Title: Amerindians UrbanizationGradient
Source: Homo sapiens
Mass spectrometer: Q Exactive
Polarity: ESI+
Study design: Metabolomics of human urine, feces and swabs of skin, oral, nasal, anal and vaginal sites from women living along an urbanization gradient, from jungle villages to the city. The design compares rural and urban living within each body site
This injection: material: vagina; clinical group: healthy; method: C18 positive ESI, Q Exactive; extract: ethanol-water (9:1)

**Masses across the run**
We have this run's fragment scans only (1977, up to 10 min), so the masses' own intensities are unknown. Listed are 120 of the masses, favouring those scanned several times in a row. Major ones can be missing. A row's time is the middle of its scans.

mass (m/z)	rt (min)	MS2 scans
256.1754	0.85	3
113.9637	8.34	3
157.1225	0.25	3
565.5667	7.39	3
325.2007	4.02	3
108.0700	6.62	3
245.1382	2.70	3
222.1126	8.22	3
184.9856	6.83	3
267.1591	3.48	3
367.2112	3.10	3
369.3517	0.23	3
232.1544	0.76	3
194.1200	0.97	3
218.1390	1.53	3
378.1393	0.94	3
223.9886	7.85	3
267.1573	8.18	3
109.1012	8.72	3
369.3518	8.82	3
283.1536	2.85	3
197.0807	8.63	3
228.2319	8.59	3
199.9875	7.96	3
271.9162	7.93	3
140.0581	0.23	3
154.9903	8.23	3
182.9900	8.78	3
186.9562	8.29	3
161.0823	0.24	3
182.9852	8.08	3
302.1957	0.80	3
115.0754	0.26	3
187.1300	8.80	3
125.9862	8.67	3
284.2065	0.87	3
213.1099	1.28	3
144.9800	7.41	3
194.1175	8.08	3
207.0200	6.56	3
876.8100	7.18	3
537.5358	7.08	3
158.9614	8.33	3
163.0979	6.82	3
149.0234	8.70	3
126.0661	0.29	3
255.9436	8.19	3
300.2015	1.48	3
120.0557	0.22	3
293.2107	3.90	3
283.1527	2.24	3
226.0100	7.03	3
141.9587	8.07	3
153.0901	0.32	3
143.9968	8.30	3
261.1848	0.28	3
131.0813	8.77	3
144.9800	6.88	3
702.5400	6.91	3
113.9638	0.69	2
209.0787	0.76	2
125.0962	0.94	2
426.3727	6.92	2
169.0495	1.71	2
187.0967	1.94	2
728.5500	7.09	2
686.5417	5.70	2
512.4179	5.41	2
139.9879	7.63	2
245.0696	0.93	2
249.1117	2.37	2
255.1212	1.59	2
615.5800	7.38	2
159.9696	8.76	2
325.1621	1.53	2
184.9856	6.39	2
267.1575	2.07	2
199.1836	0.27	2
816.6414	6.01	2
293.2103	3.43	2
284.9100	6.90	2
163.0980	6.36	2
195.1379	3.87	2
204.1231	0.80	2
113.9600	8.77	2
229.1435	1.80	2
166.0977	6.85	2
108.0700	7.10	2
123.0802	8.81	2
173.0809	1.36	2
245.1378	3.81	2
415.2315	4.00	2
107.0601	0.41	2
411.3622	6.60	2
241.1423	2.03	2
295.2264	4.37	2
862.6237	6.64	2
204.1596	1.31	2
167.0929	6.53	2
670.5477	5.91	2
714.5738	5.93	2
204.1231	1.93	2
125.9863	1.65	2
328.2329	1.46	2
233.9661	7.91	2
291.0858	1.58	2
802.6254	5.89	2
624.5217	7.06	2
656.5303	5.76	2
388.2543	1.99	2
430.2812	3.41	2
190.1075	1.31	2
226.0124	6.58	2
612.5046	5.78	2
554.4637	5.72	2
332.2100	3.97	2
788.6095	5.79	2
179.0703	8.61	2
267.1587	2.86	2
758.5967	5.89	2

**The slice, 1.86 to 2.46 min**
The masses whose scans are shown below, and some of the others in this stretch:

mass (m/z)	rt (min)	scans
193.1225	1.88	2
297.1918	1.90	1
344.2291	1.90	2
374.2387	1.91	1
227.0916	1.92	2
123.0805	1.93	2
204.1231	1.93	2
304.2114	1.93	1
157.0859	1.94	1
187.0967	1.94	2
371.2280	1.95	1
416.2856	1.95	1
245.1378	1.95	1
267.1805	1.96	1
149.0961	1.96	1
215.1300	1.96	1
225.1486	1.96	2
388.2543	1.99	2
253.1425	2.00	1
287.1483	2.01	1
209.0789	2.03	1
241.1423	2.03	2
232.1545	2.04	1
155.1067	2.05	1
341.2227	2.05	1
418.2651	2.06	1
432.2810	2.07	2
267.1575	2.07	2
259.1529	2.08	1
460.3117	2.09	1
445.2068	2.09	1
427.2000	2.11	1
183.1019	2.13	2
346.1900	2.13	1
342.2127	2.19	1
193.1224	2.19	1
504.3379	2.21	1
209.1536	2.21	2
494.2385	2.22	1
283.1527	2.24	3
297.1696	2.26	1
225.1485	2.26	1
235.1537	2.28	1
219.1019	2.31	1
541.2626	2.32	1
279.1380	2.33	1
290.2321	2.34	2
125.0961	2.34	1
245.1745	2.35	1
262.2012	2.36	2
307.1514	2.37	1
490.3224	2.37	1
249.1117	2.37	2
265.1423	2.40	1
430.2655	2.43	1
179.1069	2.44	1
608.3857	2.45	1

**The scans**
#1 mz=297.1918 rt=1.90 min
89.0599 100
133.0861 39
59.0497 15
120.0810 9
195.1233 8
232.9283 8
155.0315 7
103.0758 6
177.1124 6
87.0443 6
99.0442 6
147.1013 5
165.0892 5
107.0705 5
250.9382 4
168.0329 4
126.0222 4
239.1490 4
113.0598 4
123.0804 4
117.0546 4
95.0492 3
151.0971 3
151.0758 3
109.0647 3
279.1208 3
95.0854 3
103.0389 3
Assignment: The ion is C13H29O7+.
Peak formulas, by exact mass:
- m/z 59.0497 C3H7O+
- m/z 87.0443 C4H7O2+
- m/z 89.0599 C4H9O2+
- m/z 99.0442 C5H7O2+
- m/z 103.0758 C5H11O2+
- m/z 107.0705 C4H11O3+
- m/z 133.0861 C6H13O3+
- m/z 147.1013 C7H15O3+
- m/z 177.1124 C8H17O4+
- m/z 195.1233 C8H19O5+

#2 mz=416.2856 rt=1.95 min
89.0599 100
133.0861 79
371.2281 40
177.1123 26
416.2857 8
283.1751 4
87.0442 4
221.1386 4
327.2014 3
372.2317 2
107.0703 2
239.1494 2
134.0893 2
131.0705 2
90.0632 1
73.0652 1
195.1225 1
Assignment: C18H42NO9+; most likely C18H38O9 as [M+NH4]+. No structure assigned. Likely class: Organooxygen compounds.
Peak formulas, by exact mass:
- m/z 89.0599 C4H9O2+
- m/z 133.0861 C6H13O3+
- m/z 177.1123 C8H17O4+
- m/z 371.2281 C16H35O9+ (C2H7N lost)
- m/z 416.2857 C18H42NO9+ (precursor)
Possible structures for C18H38O9 [M+NH4]+ (probability):
- 0.41 3,6,9,12,15,18,21,24-octaoxahexacosan-1-ol, CCOCCOCCOCCOCCOCCOCCOCCOCCO
- 0.59 something else

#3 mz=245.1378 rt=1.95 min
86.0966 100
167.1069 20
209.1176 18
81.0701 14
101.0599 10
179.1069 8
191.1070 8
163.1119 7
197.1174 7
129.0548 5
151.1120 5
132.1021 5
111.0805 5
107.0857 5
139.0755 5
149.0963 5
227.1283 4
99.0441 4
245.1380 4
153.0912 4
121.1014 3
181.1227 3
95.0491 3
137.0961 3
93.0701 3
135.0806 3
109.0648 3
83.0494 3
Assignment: Mass differences fit 2 H2O to 209.1176. By mass alone: 151.1120 C10H15O+, 129.0548 C6H9O3+, 101.0599 C5H9O2+, 86.0966 C5H12N+, 81.0701 C6H9+.

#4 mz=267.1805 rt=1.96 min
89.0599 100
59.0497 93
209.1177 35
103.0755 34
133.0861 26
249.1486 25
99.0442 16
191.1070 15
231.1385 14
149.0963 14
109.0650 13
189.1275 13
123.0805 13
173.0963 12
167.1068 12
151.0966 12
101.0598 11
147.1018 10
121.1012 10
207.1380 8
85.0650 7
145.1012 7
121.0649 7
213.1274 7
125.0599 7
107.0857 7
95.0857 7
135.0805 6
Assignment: Ion formula probably C12H27O6+.
Peak formulas, by exact mass:
- m/z 59.0497 C3H7O+
- m/z 85.0650 C5H9O+
- m/z 89.0599 C4H9O2+
- m/z 95.0857 C7H11+
- m/z 99.0442 C5H7O2+
- m/z 101.0598 C5H9O2+
- m/z 103.0755 C5H11O2+
- m/z 107.0857 C8H11+
- m/z 109.0650 C7H9O+
- m/z 121.0649 C8H9O+
- m/z 121.1012 C9H13+
- m/z 123.0805 C8H11O+
- m/z 125.0599 C7H9O2+
- m/z 133.0861 C6H13O3+
- m/z 135.0805 C9H11O+
- m/z 145.1012 C11H13+
- m/z 147.1018 C7H15O3+
- m/z 149.0963 C10H13O+
- m/z 151.0966 C6H15O4+
- m/z 167.1068 C10H15O2+

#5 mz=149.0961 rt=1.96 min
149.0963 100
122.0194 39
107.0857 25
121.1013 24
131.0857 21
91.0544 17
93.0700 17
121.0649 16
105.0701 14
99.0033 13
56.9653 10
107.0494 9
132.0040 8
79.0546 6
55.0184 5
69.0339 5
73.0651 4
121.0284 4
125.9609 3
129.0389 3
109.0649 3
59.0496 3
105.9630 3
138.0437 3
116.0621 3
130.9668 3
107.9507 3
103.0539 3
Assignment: The ion is C10H13O+.
Peak formulas, by exact mass:
- m/z 55.0184 C3H3O+ (C7H10 lost)
- m/z 59.0496 C3H7O+ (C7H6 lost)
- m/z 69.0339 C4H5O+ (C6H8 lost)
- m/z 73.0651 C4H9O+ (C6H4 lost)
- m/z 79.0546 C6H7+ (C4H6O lost)
- m/z 91.0544 C7H7+ (C3H6O lost)
- m/z 93.0700 C7H9+ (C3H4O lost)
- m/z 103.0539 C8H7+ (C2H6O lost)
- m/z 105.0701 C8H9+ (C2H4O lost)
- m/z 107.0494 C7H7O+ (C3H6 lost)
- m/z 107.0857 C8H11+ (C2H2O lost)
- m/z 109.0649 C7H9O+ (C3H4 lost)
- m/z 121.0649 C8H9O+ (C2H4 lost)
- m/z 121.1013 C9H13+ (CO lost)
- m/z 131.0857 C10H11+ (H2O lost)
- m/z 149.0963 C10H13O+ (precursor)

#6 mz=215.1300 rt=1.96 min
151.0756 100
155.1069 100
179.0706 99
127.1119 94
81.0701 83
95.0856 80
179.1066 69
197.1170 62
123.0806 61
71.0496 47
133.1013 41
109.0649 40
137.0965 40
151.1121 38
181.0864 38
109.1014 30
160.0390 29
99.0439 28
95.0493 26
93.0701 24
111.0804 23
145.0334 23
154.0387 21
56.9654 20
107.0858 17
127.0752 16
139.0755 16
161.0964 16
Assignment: By mass alone: 155.1069 C9H15O2+, 151.1121 C10H15O+, 137.0965 C9H13O+, 109.1014 C8H13+, 107.0858 C8H11+, 95.0856 C7H11+, 93.0701 C7H9+, 81.0701 C6H9+, 71.0496 C4H7O+.

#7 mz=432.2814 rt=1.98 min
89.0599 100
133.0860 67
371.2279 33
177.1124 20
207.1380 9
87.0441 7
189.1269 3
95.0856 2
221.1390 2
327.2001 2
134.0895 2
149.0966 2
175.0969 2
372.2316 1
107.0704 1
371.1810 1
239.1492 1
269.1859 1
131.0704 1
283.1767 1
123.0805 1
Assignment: Likely Nonaethylene glycol, OCCOCCOCCOCCOCCOCCOCCOCCOCCO (C18H38O10, [M+NH4]+). Likely class: Organooxygen compounds.
Peak formulas, by exact mass:
- m/z 87.0441 C4H7O2+
- m/z 89.0599 C4H9O2+ (piece *CCOCCO)
- m/z 133.0860 C6H13O3+ (piece *CCOCCOCCO)
- m/z 177.1124 C8H17O4+ (piece *CCOCCOCCOCCO)
- m/z 207.1380 C13H19O2+
- m/z 371.2279 C16H35O9+ (piece *OCCOCCOCCOCCOCCOCCOCCOCCO)
Possible structures for C18H38O10 [M+NH4]+ (probability):
- 0.86 Nonaethylene glycol, OCCOCCOCCOCCOCCOCCOCCOCCOCCO
- 0.14 something else

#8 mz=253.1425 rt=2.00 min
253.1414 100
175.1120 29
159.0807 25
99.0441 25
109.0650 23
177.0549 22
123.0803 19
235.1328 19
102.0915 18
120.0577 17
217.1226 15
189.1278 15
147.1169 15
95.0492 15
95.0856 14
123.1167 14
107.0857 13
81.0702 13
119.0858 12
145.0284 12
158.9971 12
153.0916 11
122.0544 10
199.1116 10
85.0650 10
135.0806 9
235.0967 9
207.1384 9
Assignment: Mass differences fit H2O to 235.1328, 2 H2O to 217.1226, CH2O2 + H2O to 189.1278, C6H10O4 to 107.0857. By mass alone: 153.0916 C9H13O2+, 147.1169 C11H15+, 135.0806 C9H11O+, 123.1167 C9H15+, 119.0858 C9H11+, 109.0650 C7H9O+, 107.0857 C8H11+, 102.0915 C5H12NO+, 99.0441 C5H7O2+, 95.0856 C7H11+, 95.0492 C6H7O+, 85.0650 C5H9O+, 81.0702 C6H9+.

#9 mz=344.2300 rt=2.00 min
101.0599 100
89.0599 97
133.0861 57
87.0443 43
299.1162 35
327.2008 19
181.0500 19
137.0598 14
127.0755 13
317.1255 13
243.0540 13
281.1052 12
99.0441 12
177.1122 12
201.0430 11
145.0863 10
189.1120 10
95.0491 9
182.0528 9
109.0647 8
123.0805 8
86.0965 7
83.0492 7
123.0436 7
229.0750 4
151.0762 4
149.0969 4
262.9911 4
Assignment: Likely heptaethylene glycol, OCCOCCOCCOCCOCCOCCOCCO (C14H30O8, [M+NH4]+). A better scan would help confirm this.
Peak formulas, by exact mass:
- m/z 83.0492 C5H7O+
- m/z 87.0443 C4H7O2+
- m/z 89.0599 C4H9O2+ (piece *CCOCCO)
- m/z 95.0491 C6H7O+
- m/z 99.0441 C5H7O2+
- m/z 101.0599 C5H9O2+
- m/z 109.0647 C7H9O+
- m/z 123.0436 C7H7O2+
- m/z 123.0805 C8H11O+
- m/z 127.0755 C7H11O2+
- m/z 133.0861 C6H13O3+ (piece *CCOCCOCCO)
- m/z 137.0598 C8H9O2+
- m/z 145.0863 C7H13O3+
- m/z 149.0969 C10H13O+
- m/z 151.0762 C9H11O2+
- m/z 177.1122 C8H17O4+ (piece *CCOCCOCCOCCO)
- m/z 189.1120 C9H17O4+
- m/z 327.2008 C14H31O8+ (NH3 lost)
Possible structures for C14H30O8 [M+NH4]+ (probability):
- 0.73 heptaethylene glycol, OCCOCCOCCOCCOCCOCCOCCO
- 0.27 something else

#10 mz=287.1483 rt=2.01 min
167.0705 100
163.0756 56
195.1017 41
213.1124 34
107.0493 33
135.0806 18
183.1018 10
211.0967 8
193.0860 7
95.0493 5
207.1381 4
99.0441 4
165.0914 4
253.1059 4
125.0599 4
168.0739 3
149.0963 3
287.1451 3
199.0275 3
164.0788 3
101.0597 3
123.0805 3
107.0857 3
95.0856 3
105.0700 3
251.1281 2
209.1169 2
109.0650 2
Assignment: C14H23O6+; most likely C14H22O6 as [M+H]+. No structure assigned.
Peak formulas, by exact mass:
- m/z 95.0493 C6H7O+
- m/z 99.0441 C5H7O2+
- m/z 107.0493 C7H7O+
- m/z 135.0806 C9H11O+
- m/z 167.0705 C9H11O3+
- m/z 183.1018 C10H15O3+
- m/z 193.0860 C11H13O3+
- m/z 195.1017 C11H15O3+ (C3H8O3 lost)
- m/z 207.1381 C13H19O2+ (CH4O4 lost)
- m/z 211.0967 C11H15O4+ (C3H8O2 lost)
- m/z 213.1124 C11H17O4+ (C3H6O2 lost)
Possible structures for C14H22O6 [M+H]+ (probability):
- 0.14 COc1cc(CCCO)cc(OC)c1OC(CO)CO
- 0.86 something else

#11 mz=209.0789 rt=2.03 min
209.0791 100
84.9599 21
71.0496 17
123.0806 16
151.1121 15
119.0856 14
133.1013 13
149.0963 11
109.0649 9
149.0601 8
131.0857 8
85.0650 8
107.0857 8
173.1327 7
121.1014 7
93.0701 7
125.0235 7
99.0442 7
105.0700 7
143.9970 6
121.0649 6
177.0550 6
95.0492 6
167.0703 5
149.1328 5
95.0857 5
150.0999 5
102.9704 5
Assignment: Ion formula probably C9H14NaO4+.
Peak formulas, by exact mass:
- m/z 71.0496 C4H7O+
- m/z 85.0650 C5H9O+
- m/z 93.0701 C7H9+
- m/z 95.0492 C6H7O+
- m/z 95.0857 C7H11+
- m/z 99.0442 C5H7O2+
- m/z 105.0700 C8H9+
- m/z 107.0857 C8H11+
- m/z 109.0649 C7H9O+
- m/z 121.0649 C8H9O+
- m/z 123.0806 C8H11O+ (CH3NaO3 lost)
- m/z 125.0235 C6H5O3+
- m/z 149.0601 C9H9O2+
- m/z 167.0703 C9H11O3+
- m/z 209.0791 C9H14NaO4+ (precursor)

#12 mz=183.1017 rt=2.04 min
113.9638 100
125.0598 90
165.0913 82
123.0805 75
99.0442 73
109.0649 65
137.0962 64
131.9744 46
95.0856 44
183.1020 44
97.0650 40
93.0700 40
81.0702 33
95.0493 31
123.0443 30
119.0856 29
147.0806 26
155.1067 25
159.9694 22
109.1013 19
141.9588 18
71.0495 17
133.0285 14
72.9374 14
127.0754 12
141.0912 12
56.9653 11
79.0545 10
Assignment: C10H15O3+; most likely C10H14O3 as [M+H]+. No structure assigned.
Peak formulas, by exact mass:
- m/z 71.0495 C4H7O+
- m/z 79.0545 C6H7+
- m/z 81.0702 C6H9+
- m/z 93.0700 C7H9+ (C3H6O3 lost)
- m/z 95.0493 C6H7O+ (C4H8O2 lost)
- m/z 95.0856 C7H11+ (C3H4O3 lost)
- m/z 97.0650 C6H9O+ (C4H6O2 lost)
- m/z 99.0442 C5H7O2+ (C5H8O lost)
- m/z 109.0649 C7H9O+ (C3H6O2 lost)
- m/z 109.1013 C8H13+ (C2H2O3 lost)
- m/z 119.0856 C9H11+ (CH2O2 + H2O lost)
- m/z 123.0443 C7H7O2+ (C3H8O lost)
- m/z 123.0805 C8H11O+ (C2H4O2 lost)
- m/z 125.0598 C7H9O2+ (C3H6O lost)
- m/z 127.0754 C7H11O2+ (C3H4O lost)
- m/z 137.0962 C9H13O+ (CH2O2 lost)
- m/z 141.0912 C8H13O2+ (C2H2O lost)
- m/z 147.0806 C10H11O+ (2 H2O lost)
- m/z 155.1067 C9H15O2+ (CO lost)
- m/z 165.0913 C10H13O2+ (H2O lost)
- m/z 183.1020 C10H15O3+ (precursor)

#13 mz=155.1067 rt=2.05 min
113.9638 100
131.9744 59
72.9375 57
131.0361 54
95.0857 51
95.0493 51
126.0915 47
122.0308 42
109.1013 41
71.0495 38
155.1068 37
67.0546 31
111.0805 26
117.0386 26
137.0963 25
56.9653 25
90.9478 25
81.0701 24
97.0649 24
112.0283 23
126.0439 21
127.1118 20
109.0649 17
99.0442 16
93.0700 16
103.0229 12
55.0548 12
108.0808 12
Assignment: The ion is C9H15O2+. Much of the strong signal is not assigned to this ion.

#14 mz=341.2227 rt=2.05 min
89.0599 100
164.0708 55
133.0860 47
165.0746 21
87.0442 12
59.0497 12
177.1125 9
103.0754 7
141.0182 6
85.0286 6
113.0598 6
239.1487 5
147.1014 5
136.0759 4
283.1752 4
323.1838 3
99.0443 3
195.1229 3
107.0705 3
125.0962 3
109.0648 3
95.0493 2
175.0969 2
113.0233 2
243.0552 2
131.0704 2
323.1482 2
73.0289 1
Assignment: By mass alone: 133.0860 C6H13O3+, 113.0598 C6H9O2+, 103.0754 C5H11O2+, 89.0599 C4H9O2+, 87.0442 C4H7O2+, 85.0286 C4H5O2+, 59.0497 C3H7O+.

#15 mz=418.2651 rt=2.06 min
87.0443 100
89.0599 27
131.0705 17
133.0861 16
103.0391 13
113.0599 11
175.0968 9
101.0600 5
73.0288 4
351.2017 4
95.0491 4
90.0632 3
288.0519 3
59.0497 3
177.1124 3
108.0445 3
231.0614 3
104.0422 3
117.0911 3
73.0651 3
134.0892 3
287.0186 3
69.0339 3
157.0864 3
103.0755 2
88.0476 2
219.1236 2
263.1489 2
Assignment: [M+NH4]+ of C17H36O10; a weak lead is COC(O)COCCOCCOCCOCCOCCOCCOCCO or something close to it.
Peak formulas, by exact mass:
- m/z 73.0288 C3H5O2+
- m/z 87.0443 C4H7O2+
- m/z 89.0599 C4H9O2+
- m/z 101.0600 C5H9O2+
- m/z 103.0391 C4H7O3+
- m/z 113.0599 C6H9O2+
- m/z 131.0705 C6H11O3+
- m/z 133.0861 C6H13O3+
- m/z 175.0968 C8H15O4+
- m/z 351.2017 C16H31O8+
Possible structures for C17H36O10 [M+NH4]+ (probability):
- 0.17 COC(O)COCCOCCOCCOCCOCCOCCOCCO
- 0.83 something else

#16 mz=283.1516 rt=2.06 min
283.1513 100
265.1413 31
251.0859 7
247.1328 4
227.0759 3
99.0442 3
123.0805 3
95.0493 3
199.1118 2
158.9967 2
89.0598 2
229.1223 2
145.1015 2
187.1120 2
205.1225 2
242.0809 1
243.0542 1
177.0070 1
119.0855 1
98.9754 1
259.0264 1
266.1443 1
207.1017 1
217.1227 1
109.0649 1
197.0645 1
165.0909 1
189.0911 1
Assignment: Ion formula probably C13H24NaO5+. A better scan would help confirm this.
Peak formulas, by exact mass:
- m/z 89.0598 C4H9O2+
- m/z 95.0493 C6H7O+
- m/z 99.0442 C5H7O2+
- m/z 109.0649 C7H9O+
- m/z 119.0855 C9H11+
- m/z 123.0805 C8H11O+
- m/z 145.1015 C11H13+
- m/z 187.1120 C13H15O+
- m/z 205.1225 C13H17O2+
- m/z 265.1413 C13H22NaO4+ (H2O lost)
- m/z 283.1513 C13H24NaO5+ (precursor)

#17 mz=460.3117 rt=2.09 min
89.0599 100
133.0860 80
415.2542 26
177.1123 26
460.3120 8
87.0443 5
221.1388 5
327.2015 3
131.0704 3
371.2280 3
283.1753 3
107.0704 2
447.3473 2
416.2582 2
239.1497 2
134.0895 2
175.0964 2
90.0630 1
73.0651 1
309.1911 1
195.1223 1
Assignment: Tentatively PEG-10EO, CCOCCOCCOCCOCCOCCOCCOCCOCCOCCO (C20H42O10, [M+NH4]+).
Peak formulas, by exact mass:
- m/z 87.0443 C4H7O2+
- m/z 89.0599 C4H9O2+
- m/z 133.0860 C6H13O3+
- m/z 177.1123 C8H17O4+
- m/z 221.1388 C10H21O5+
- m/z 415.2542 C18H39O10+ (C2H7N lost)
- m/z 460.3120 C20H46NO10+ (precursor)
Possible structures for C20H42O10 [M+NH4]+ (probability):
- 0.55 PEG-10EO, CCOCCOCCOCCOCCOCCOCCOCCOCCOCCO
- 0.45 something else

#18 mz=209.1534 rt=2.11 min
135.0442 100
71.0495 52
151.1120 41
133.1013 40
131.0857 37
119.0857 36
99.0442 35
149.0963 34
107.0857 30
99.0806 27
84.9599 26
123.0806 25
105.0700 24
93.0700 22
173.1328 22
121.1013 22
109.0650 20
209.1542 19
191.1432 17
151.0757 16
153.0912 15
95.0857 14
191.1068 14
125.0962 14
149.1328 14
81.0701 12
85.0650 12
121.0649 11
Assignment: C13H21O2+; most likely C13H20O2 as [M+H]+. No structure assigned.
Peak formulas, by exact mass:
- m/z 71.0495 C4H7O+
- m/z 81.0701 C6H9+
- m/z 85.0650 C5H9O+
- m/z 93.0700 C7H9+
- m/z 95.0857 C7H11+
- m/z 99.0442 C5H7O2+
- m/z 99.0806 C6H11O+
- m/z 105.0700 C8H9+
- m/z 107.0857 C8H11+
- m/z 109.0650 C7H9O+
- m/z 119.0857 C9H11+ (C4H10O2 lost)
- m/z 121.0649 C8H9O+ (C5H12O lost)
- m/z 121.1013 C9H13+ (C4H8O2 lost)
- m/z 123.0806 C8H11O+ (C5H10O lost)
- m/z 125.0962 C8H13O+ (C5H8O lost)
- m/z 131.0857 C10H11+
- m/z 133.1013 C10H13+ (C3H8O2 lost)
- m/z 149.0963 C10H13O+ (C3H8O lost)
- m/z 149.1328 C11H17+ (C2H4O2 lost)
- m/z 151.0757 C9H11O2+ (C4H10 lost)
- m/z 151.1120 C10H15O+ (C3H6O lost)
- m/z 153.0912 C9H13O2+ (C4H8 lost)
- m/z 173.1328 C13H17+ (2 H2O lost)
- m/z 191.1432 C13H19O+ (H2O lost)
- m/z 209.1542 C13H21O2+ (precursor)
Possible structures for C13H20O2 [M+H]+ (probability):
- 0.04 CC(=O)C=CC12OC1(C)CCCC2(C)C
- 0.04 CC(=O)C=CC1C(C)=CC(O)CC1(C)C
- 0.03 CC(=O)C=CC1C(C)=CCC(O)C1(C)C
- 0.89 something else

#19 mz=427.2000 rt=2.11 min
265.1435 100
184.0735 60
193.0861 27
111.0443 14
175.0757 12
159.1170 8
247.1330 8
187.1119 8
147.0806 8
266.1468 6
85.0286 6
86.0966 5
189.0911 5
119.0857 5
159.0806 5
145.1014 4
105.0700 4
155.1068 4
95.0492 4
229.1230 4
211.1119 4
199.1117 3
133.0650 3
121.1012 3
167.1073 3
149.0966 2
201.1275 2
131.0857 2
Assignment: Likely calcium adduct ion: CaC18H33N3O6+.

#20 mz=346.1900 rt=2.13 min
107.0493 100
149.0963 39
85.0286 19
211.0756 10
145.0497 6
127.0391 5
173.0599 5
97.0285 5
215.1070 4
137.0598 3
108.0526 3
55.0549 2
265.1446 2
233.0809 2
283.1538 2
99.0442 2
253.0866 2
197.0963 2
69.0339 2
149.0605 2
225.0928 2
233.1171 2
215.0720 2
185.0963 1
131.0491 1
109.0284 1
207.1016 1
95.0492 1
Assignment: By mass alone: 149.0963 C10H13O+, 127.0391 C6H7O3+, 107.0493 C7H7O+, 85.0286 C4H5O2+.

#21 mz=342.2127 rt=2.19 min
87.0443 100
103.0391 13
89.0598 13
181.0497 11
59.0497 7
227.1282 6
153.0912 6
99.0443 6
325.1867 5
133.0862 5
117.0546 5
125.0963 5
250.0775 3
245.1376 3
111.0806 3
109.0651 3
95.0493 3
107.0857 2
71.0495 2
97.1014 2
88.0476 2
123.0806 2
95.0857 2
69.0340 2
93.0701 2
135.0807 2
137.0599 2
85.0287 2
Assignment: C14H32NO8+; most likely C14H28O8 as [M+NH4]+. No structure assigned.
Peak formulas, by exact mass:
- m/z 59.0497 C3H7O+
- m/z 87.0443 C4H7O2+
- m/z 89.0598 C4H9O2+
- m/z 99.0443 C5H7O2+
- m/z 103.0391 C4H7O3+
- m/z 117.0546 C5H9O3+
- m/z 125.0963 C8H13O+
- m/z 133.0862 C6H13O3+
- m/z 153.0912 C9H13O2+
- m/z 181.0497 C9H9O4+
- m/z 227.1282 C12H19O4+
- m/z 325.1867 C14H29O8+ (NH3 lost)

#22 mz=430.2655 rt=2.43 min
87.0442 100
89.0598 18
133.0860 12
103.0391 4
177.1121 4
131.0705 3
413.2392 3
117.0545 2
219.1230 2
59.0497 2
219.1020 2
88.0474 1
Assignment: C18H40NO10+; most likely C18H36O10 as [M+NH4]+. No structure assigned.
Peak formulas, by exact mass:
- m/z 87.0442 C4H7O2+
- m/z 89.0598 C4H9O2+
- m/z 103.0391 C4H7O3+
- m/z 133.0860 C6H13O3+
Possible structures for C18H36O10 [M+NH4]+ (probability):
- 0.19 CC(=O)OCCOCCOCCOCCOCCOCCOCCOCCO (in silico)
- 0.04 OCCOCCOCCOC=COCCOCCOCCOCCOCCO
- 0.77 something else

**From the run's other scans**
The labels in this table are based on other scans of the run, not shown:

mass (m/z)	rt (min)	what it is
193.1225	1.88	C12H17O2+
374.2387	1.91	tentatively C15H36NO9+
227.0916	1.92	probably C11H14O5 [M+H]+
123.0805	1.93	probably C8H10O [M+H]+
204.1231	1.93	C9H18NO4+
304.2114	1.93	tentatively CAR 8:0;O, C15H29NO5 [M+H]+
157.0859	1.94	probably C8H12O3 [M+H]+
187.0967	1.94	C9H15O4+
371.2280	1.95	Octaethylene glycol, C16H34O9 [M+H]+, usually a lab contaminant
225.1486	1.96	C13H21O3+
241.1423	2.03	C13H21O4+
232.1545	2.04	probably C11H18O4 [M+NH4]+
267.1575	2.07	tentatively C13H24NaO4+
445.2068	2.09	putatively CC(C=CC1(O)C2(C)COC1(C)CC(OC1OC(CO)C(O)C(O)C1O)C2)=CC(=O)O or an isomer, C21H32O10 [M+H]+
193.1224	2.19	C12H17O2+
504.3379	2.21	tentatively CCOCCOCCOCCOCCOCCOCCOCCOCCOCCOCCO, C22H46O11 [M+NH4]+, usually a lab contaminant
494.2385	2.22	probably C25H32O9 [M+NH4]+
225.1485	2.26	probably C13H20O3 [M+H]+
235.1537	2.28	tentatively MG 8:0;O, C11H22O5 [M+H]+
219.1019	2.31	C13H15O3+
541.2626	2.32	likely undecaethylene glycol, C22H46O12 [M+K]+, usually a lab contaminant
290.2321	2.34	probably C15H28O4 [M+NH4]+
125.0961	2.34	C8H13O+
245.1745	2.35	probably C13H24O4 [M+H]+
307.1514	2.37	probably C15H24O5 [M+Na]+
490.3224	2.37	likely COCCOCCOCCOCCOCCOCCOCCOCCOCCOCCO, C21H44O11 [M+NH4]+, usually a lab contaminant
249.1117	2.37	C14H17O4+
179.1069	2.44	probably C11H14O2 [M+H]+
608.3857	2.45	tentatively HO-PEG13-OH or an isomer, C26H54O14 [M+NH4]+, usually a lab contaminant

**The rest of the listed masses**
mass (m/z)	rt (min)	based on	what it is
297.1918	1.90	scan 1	C13H29O7+
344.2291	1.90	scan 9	likely heptaethylene glycol, C14H30O8 [M+NH4]+, usually a lab contaminant
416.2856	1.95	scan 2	probably C18H38O9 [M+NH4]+, in a PEG-type series, so probably a contaminant
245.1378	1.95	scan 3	unassigned
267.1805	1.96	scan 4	tentatively C12H27O6+
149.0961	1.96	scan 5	C10H13O+
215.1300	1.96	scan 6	unassigned
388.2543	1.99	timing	probably [M+NH4]+ of the molecule that gives 371.2280 (Octaethylene glycol), usually a lab contaminant
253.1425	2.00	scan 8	unassigned
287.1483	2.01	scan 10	probably C14H22O6 [M+H]+
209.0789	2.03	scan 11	tentatively C9H14NaO4+
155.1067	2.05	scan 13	probably C9H15O2+ (the spectrum may be mixed)
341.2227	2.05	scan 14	unassigned
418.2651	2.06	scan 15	tentatively COC(O)COCCOCCOCCOCCOCCOCCOCCO or an isomer, C17H36O10 [M+NH4]+, usually a lab contaminant
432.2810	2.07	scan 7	likely Nonaethylene glycol, C18H38O10 [M+NH4]+, usually a lab contaminant
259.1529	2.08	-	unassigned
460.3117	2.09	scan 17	tentatively PEG-10EO, C20H42O10 [M+NH4]+, usually a lab contaminant
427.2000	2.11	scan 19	probably a calcium adduct ion
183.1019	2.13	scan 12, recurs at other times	probably C10H14O3 [M+H]+ (perhaps background, or a peak's tail)
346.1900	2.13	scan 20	unassigned
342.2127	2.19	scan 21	probably C14H28O8 [M+NH4]+
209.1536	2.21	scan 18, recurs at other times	probably C13H20O2 [M+H]+ (perhaps background, or a peak's tail)
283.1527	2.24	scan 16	tentatively C13H24NaO5+
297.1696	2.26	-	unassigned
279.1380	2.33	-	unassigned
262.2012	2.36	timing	probably [M+NH4]+ of the molecule that gives 245.1745 (C13H24O4)
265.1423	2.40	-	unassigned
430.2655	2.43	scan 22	probably C18H36O10 [M+NH4]+

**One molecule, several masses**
- At 1.95 min, 2 masses probably come from one molecule, Octaethylene glycol (C16H34O9), usually a lab contaminant: 371.2280 [M+H]+ and 388.2543 [M+NH4]+.
- At 2.35 min, 2 masses probably come from one molecule, C13H24O4: 245.1745 [M+H]+ and 262.2012 [M+NH4]+.